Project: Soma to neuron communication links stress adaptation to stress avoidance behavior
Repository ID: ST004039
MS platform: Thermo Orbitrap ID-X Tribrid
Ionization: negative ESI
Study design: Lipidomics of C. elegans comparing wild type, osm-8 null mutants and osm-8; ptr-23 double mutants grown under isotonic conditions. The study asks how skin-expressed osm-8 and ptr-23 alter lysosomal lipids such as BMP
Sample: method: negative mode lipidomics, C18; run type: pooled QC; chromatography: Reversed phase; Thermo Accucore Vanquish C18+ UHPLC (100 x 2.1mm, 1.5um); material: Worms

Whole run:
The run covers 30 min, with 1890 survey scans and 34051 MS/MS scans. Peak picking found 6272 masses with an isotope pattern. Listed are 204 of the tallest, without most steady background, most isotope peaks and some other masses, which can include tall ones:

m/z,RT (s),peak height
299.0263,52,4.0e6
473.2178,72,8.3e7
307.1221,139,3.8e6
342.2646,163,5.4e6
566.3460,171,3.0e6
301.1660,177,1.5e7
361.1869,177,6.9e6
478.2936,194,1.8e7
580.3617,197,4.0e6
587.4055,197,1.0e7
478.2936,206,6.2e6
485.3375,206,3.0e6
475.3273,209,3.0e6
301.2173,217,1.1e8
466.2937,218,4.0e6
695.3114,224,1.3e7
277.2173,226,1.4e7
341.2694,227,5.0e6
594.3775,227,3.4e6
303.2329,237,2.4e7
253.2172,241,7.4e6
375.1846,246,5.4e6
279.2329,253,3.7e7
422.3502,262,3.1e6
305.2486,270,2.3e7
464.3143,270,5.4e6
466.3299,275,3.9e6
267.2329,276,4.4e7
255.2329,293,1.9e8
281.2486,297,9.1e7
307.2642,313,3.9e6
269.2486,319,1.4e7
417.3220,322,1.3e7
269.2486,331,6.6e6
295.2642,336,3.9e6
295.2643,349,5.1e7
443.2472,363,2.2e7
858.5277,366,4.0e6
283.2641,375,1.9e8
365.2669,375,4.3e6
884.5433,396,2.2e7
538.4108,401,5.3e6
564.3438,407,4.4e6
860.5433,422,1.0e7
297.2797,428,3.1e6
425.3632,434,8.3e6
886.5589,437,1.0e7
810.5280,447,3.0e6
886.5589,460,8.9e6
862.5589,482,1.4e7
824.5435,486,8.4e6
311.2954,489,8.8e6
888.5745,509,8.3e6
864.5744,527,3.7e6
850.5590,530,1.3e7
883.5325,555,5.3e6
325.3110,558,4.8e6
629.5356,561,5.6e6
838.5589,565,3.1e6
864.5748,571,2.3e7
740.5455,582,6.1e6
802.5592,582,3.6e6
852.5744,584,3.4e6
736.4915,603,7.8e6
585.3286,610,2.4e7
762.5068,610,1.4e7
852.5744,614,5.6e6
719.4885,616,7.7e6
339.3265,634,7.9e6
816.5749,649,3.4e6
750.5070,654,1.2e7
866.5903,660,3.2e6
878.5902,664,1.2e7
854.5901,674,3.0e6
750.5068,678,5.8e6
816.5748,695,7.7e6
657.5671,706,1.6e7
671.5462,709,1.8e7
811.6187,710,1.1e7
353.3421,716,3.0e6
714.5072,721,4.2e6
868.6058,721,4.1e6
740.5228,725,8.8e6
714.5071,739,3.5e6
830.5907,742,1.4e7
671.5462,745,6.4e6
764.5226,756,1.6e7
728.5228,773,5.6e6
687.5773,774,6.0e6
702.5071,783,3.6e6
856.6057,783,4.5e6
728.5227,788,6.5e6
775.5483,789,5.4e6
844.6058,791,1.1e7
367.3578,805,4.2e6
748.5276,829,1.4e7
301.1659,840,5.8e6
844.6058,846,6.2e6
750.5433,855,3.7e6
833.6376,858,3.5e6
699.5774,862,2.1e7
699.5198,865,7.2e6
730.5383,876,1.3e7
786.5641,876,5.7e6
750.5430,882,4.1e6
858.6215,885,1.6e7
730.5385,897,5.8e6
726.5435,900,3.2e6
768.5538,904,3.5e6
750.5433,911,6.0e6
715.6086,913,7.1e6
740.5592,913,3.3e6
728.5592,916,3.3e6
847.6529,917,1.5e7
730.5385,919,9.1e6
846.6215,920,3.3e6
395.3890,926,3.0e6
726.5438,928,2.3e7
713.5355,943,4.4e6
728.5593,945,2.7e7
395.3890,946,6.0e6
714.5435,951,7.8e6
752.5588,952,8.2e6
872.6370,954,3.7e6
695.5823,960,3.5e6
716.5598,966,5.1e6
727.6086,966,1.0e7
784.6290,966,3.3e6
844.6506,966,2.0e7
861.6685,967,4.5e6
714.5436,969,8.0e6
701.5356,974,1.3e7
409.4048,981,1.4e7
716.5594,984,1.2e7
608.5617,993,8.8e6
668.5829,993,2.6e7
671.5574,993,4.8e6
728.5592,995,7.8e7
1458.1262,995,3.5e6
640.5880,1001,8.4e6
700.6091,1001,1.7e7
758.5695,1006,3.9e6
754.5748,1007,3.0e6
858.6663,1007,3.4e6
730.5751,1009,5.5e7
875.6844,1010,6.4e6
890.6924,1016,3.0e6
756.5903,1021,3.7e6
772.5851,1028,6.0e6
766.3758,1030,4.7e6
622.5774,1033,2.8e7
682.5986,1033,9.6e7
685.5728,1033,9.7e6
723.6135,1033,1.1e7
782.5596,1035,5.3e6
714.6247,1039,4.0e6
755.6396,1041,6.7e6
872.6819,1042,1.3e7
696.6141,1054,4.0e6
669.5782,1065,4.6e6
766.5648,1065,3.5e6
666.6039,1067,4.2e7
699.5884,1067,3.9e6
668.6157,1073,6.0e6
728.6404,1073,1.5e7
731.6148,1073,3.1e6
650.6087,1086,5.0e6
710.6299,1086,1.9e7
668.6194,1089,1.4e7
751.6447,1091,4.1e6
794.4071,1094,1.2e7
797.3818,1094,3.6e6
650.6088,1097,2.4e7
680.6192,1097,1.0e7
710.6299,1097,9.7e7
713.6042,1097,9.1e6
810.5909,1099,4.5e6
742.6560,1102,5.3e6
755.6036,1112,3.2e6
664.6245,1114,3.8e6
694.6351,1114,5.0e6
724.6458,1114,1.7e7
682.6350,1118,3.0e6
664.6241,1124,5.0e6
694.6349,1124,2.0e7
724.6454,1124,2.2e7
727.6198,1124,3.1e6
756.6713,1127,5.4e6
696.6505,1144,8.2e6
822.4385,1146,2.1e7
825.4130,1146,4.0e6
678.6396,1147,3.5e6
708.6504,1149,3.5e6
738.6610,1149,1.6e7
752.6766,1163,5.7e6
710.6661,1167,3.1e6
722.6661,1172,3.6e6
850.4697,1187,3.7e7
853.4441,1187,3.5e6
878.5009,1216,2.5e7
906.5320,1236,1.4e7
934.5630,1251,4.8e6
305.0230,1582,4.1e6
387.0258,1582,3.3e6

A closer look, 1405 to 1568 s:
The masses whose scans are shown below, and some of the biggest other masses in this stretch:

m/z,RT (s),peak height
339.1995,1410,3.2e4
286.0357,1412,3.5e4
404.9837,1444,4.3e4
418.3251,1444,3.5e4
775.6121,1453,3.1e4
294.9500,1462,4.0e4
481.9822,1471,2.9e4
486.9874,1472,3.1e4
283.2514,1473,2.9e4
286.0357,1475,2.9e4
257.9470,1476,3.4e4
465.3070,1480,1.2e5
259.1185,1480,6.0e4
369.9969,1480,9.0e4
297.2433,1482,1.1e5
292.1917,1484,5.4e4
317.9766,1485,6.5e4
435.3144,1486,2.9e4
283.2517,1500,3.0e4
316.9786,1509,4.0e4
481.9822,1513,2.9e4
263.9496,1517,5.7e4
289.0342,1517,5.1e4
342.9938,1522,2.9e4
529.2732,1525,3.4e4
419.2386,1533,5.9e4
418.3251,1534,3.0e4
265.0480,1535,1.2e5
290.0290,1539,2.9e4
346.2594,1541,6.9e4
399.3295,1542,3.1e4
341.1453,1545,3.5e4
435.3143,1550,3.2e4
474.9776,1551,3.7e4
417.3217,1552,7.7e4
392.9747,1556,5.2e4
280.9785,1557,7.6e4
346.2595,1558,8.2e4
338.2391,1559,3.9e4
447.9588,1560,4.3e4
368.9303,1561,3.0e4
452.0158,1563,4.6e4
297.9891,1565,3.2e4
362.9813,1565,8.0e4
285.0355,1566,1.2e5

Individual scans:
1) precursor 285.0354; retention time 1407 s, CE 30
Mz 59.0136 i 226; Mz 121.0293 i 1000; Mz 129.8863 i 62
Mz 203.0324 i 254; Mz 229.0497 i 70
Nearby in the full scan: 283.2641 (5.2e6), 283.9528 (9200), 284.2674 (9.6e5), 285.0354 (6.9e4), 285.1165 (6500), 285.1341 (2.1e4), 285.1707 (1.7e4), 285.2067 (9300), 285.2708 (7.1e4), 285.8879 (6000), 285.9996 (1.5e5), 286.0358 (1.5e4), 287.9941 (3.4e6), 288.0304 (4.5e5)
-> Tentative formulas, best first: C10H9N2O8- 0.12. The spectrum may be mixed.

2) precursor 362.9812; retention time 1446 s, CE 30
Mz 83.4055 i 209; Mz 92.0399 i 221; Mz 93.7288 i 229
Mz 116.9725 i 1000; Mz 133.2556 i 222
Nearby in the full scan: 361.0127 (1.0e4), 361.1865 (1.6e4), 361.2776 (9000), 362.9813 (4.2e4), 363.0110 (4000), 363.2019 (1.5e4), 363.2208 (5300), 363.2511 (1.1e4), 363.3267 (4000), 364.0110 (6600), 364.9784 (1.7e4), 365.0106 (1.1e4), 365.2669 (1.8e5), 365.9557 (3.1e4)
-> Likely salt cluster ion: C8H12O8ClNa4-. This scan alone may not settle the call. (p = 0.90)

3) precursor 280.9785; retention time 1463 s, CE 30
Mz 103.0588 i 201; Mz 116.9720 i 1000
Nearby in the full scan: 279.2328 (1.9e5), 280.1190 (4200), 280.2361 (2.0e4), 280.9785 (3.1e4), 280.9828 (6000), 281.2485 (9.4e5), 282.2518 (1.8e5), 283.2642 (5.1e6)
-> Likely salt cluster ion: C6H9O6ClNa3-. This scan alone may not settle the call. (p = 0.93) The spectrum may be mixed.

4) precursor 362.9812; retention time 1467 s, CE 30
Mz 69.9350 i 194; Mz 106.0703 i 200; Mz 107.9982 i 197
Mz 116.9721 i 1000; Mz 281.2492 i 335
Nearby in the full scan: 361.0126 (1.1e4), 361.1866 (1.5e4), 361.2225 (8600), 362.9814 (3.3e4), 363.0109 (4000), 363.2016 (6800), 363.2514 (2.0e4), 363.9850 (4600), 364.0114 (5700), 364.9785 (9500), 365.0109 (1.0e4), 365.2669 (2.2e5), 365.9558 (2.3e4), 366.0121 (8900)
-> Likely salt cluster ion: C8H12O8ClNa4-. This scan alone may not settle the call. (p = 0.90)

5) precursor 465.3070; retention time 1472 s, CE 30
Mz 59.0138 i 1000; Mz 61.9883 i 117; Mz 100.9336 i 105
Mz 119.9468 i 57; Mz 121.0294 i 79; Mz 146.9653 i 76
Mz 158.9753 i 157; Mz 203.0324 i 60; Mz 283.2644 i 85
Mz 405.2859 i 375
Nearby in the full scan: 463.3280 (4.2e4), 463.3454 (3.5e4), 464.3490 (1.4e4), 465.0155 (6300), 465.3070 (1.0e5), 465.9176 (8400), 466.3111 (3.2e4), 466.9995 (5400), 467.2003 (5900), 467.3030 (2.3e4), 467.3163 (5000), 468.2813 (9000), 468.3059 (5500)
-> Precursor loses C2H4O2 to 405.2859.

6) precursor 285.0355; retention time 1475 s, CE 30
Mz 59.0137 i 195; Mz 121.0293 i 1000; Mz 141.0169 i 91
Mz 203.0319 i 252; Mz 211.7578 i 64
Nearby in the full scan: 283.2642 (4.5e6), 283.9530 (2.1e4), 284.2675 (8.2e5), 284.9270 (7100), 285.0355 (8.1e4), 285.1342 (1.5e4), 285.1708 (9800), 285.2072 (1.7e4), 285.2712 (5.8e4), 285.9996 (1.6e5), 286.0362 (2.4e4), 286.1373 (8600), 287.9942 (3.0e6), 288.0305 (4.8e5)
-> Unknown. The spectrum may be mixed.

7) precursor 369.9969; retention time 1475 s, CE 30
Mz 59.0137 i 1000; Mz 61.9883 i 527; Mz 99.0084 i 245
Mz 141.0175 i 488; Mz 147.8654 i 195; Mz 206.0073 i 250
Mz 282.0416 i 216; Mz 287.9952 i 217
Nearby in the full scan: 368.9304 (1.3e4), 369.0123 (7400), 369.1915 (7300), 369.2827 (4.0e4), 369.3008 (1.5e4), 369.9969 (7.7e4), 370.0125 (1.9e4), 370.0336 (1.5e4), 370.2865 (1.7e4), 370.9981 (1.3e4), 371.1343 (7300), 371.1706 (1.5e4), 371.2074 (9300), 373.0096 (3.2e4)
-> Likely magnesium adduct ion: MgC16H9NO6Cl-. (p = 0.51) The spectrum may be mixed.

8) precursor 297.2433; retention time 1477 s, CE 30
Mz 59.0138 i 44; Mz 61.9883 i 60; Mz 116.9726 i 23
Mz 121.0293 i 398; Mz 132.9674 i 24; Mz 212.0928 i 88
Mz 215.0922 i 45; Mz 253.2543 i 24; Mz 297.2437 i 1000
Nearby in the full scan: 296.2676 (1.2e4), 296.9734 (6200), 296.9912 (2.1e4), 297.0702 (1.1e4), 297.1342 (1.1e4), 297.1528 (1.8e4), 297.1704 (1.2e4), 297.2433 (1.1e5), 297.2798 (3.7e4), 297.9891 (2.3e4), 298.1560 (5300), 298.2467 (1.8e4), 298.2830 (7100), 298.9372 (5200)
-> Ion formula C18H33O3-; adduct and structure open. The spectrum may be mixed.

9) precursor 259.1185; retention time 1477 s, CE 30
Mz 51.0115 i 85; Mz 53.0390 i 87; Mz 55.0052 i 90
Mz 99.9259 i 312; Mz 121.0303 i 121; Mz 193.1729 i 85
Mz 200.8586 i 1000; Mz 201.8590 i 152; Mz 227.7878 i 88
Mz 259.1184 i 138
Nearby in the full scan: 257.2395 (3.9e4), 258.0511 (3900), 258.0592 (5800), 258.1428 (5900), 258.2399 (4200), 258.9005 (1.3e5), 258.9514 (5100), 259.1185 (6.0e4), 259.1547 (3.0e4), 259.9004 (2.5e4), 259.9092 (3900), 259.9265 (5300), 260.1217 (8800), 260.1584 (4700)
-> Reads as inorganic or metal-containing ion. (p = 0.80) The spectrum may be mixed.

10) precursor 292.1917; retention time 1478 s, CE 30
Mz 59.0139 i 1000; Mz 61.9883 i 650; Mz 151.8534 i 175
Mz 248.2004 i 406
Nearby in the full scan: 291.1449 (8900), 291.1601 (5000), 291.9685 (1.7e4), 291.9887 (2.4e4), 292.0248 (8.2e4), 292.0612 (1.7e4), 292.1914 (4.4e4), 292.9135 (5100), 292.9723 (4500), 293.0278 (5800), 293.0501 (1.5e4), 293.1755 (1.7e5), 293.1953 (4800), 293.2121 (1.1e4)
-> Ion formula probably C17H26NO3-. Another ion of the same compound would help confirm this. (p = 0.63) The spectrum may be mixed.
Assigned peaks:
m/z 59.0139 C2H3O2-

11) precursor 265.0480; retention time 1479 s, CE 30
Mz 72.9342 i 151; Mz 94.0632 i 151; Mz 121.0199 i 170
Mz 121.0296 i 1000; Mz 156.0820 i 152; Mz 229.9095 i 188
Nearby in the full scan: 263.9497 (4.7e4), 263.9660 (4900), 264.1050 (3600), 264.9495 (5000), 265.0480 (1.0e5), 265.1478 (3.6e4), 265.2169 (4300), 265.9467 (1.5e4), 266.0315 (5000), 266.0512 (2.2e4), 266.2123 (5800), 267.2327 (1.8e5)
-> Tentative formulas, best first: C9H14O7P- 0.43.

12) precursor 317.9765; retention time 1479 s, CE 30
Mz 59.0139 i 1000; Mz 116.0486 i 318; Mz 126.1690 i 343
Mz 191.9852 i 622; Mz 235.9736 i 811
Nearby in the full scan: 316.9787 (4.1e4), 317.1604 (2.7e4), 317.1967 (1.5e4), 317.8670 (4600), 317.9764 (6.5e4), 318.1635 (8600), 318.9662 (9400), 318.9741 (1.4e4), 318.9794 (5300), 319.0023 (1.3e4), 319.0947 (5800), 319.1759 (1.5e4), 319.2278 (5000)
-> Likely salt cluster ion: C6H11NO8PNaK-. This scan alone may not settle the call. (p = 0.93)

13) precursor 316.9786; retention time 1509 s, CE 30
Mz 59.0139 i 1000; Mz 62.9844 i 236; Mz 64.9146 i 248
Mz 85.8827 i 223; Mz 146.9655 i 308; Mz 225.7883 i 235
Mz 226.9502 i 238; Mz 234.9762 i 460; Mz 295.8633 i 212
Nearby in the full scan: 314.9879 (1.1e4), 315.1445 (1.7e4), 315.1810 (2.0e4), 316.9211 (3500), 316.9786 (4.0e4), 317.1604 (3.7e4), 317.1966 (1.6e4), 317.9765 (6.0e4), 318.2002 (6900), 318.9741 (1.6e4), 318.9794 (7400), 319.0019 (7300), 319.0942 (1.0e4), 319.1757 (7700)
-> Likely salt cluster ion: C2H11O9Na6-. (p = 0.88) The spectrum may be mixed.

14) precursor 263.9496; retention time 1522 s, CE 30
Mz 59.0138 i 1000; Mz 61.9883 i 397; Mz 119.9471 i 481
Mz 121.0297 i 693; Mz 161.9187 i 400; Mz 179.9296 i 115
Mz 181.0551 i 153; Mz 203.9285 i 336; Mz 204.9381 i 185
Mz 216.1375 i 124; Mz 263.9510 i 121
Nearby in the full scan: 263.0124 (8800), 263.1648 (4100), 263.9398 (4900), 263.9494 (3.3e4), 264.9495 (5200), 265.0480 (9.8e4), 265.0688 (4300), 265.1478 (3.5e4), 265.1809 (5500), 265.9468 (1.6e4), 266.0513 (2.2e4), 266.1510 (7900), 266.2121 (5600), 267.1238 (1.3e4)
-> Precursor loses C2H4O2 to 203.9285.

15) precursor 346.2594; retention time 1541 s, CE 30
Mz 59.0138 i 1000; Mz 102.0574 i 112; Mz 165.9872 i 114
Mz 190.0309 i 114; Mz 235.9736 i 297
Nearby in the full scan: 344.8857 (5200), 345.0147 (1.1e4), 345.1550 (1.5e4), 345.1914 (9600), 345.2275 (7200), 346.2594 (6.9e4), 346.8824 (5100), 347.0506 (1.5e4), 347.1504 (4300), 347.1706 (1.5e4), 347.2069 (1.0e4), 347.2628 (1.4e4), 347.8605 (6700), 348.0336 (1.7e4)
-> Ion formula C18H36NO5-; adduct and structure open. (p = 0.96).
Assigned peaks:
m/z 59.0138 C2H3O2-

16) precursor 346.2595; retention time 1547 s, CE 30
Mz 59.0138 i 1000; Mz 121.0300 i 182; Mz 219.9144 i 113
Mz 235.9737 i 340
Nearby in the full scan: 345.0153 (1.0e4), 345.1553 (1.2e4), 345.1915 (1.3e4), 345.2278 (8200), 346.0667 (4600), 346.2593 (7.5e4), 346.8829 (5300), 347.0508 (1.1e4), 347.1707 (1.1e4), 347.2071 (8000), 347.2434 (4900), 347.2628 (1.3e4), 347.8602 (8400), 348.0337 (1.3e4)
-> Ion formula C18H36NO5-; adduct and structure open. (p = 0.98).
Assigned peaks:
m/z 59.0138 C2H3O2-
m/z 121.0300 C7H5O2-
Ranked candidates for C16H33NO3 [M+CH3COO]-:
Lauryl diethanolamide, CCCCCCCCCCCC(=O)N(CCO)CCO 0.28
N-[2-(2-hydroxyethoxy)ethyl]dodecanamide, CCCCCCCCCCCC(=O)NCCOCCO 0.04
other 0.68

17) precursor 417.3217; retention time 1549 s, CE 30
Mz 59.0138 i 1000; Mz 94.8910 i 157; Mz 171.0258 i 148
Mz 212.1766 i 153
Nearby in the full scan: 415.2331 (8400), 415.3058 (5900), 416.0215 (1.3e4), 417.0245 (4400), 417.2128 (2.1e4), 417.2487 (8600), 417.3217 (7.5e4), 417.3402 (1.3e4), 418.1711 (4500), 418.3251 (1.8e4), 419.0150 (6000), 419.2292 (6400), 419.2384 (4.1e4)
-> Ion formula C23H45O6-; adduct and structure open. (p = 0.96).
Assigned peaks:
m/z 59.0138 C2H3O2-

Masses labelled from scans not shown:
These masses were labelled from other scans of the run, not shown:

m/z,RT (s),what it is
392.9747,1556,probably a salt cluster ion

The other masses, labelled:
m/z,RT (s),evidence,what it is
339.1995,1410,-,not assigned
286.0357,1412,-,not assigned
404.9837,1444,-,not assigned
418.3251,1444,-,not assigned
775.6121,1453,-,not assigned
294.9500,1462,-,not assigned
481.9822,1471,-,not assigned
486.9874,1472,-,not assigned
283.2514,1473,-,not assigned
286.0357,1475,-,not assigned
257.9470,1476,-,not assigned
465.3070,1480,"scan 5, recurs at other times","not assigned (perhaps background, or a peak's tail)"
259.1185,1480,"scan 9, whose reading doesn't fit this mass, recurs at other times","not assigned (perhaps background, or a peak's tail)"
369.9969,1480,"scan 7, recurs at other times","probably a magnesium adduct ion (perhaps background, or a peak's tail)"
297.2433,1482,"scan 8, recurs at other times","probably C18H33O3- (the spectrum may be mixed) (perhaps background, or a peak's tail)"
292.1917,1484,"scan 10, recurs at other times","tentatively C17H26NO3- (the spectrum may be mixed) (perhaps background, or a peak's tail)"
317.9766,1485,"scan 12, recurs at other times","probably a salt cluster ion (perhaps background, or a peak's tail)"
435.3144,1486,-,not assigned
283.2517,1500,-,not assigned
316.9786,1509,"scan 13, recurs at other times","probably a salt cluster ion (perhaps background, or a peak's tail)"
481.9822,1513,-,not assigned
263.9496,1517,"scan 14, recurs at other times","not assigned (perhaps background, or a peak's tail)"
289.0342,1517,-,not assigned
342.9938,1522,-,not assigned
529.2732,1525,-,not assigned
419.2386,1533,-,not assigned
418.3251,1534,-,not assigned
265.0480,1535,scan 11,not assigned
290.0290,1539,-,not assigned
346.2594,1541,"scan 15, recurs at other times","C18H36NO5- (perhaps background, or a peak's tail)"
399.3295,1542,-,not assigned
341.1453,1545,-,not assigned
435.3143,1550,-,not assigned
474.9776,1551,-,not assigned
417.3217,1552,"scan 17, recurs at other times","C23H45O6- (perhaps background, or a peak's tail)"
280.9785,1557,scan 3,probably a salt cluster ion
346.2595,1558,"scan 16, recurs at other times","C18H36NO5- (perhaps background, or a peak's tail)"
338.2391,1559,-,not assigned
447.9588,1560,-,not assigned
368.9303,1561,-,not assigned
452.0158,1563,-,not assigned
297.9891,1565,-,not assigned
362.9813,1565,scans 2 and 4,probably a salt cluster ion
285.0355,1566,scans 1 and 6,not assigned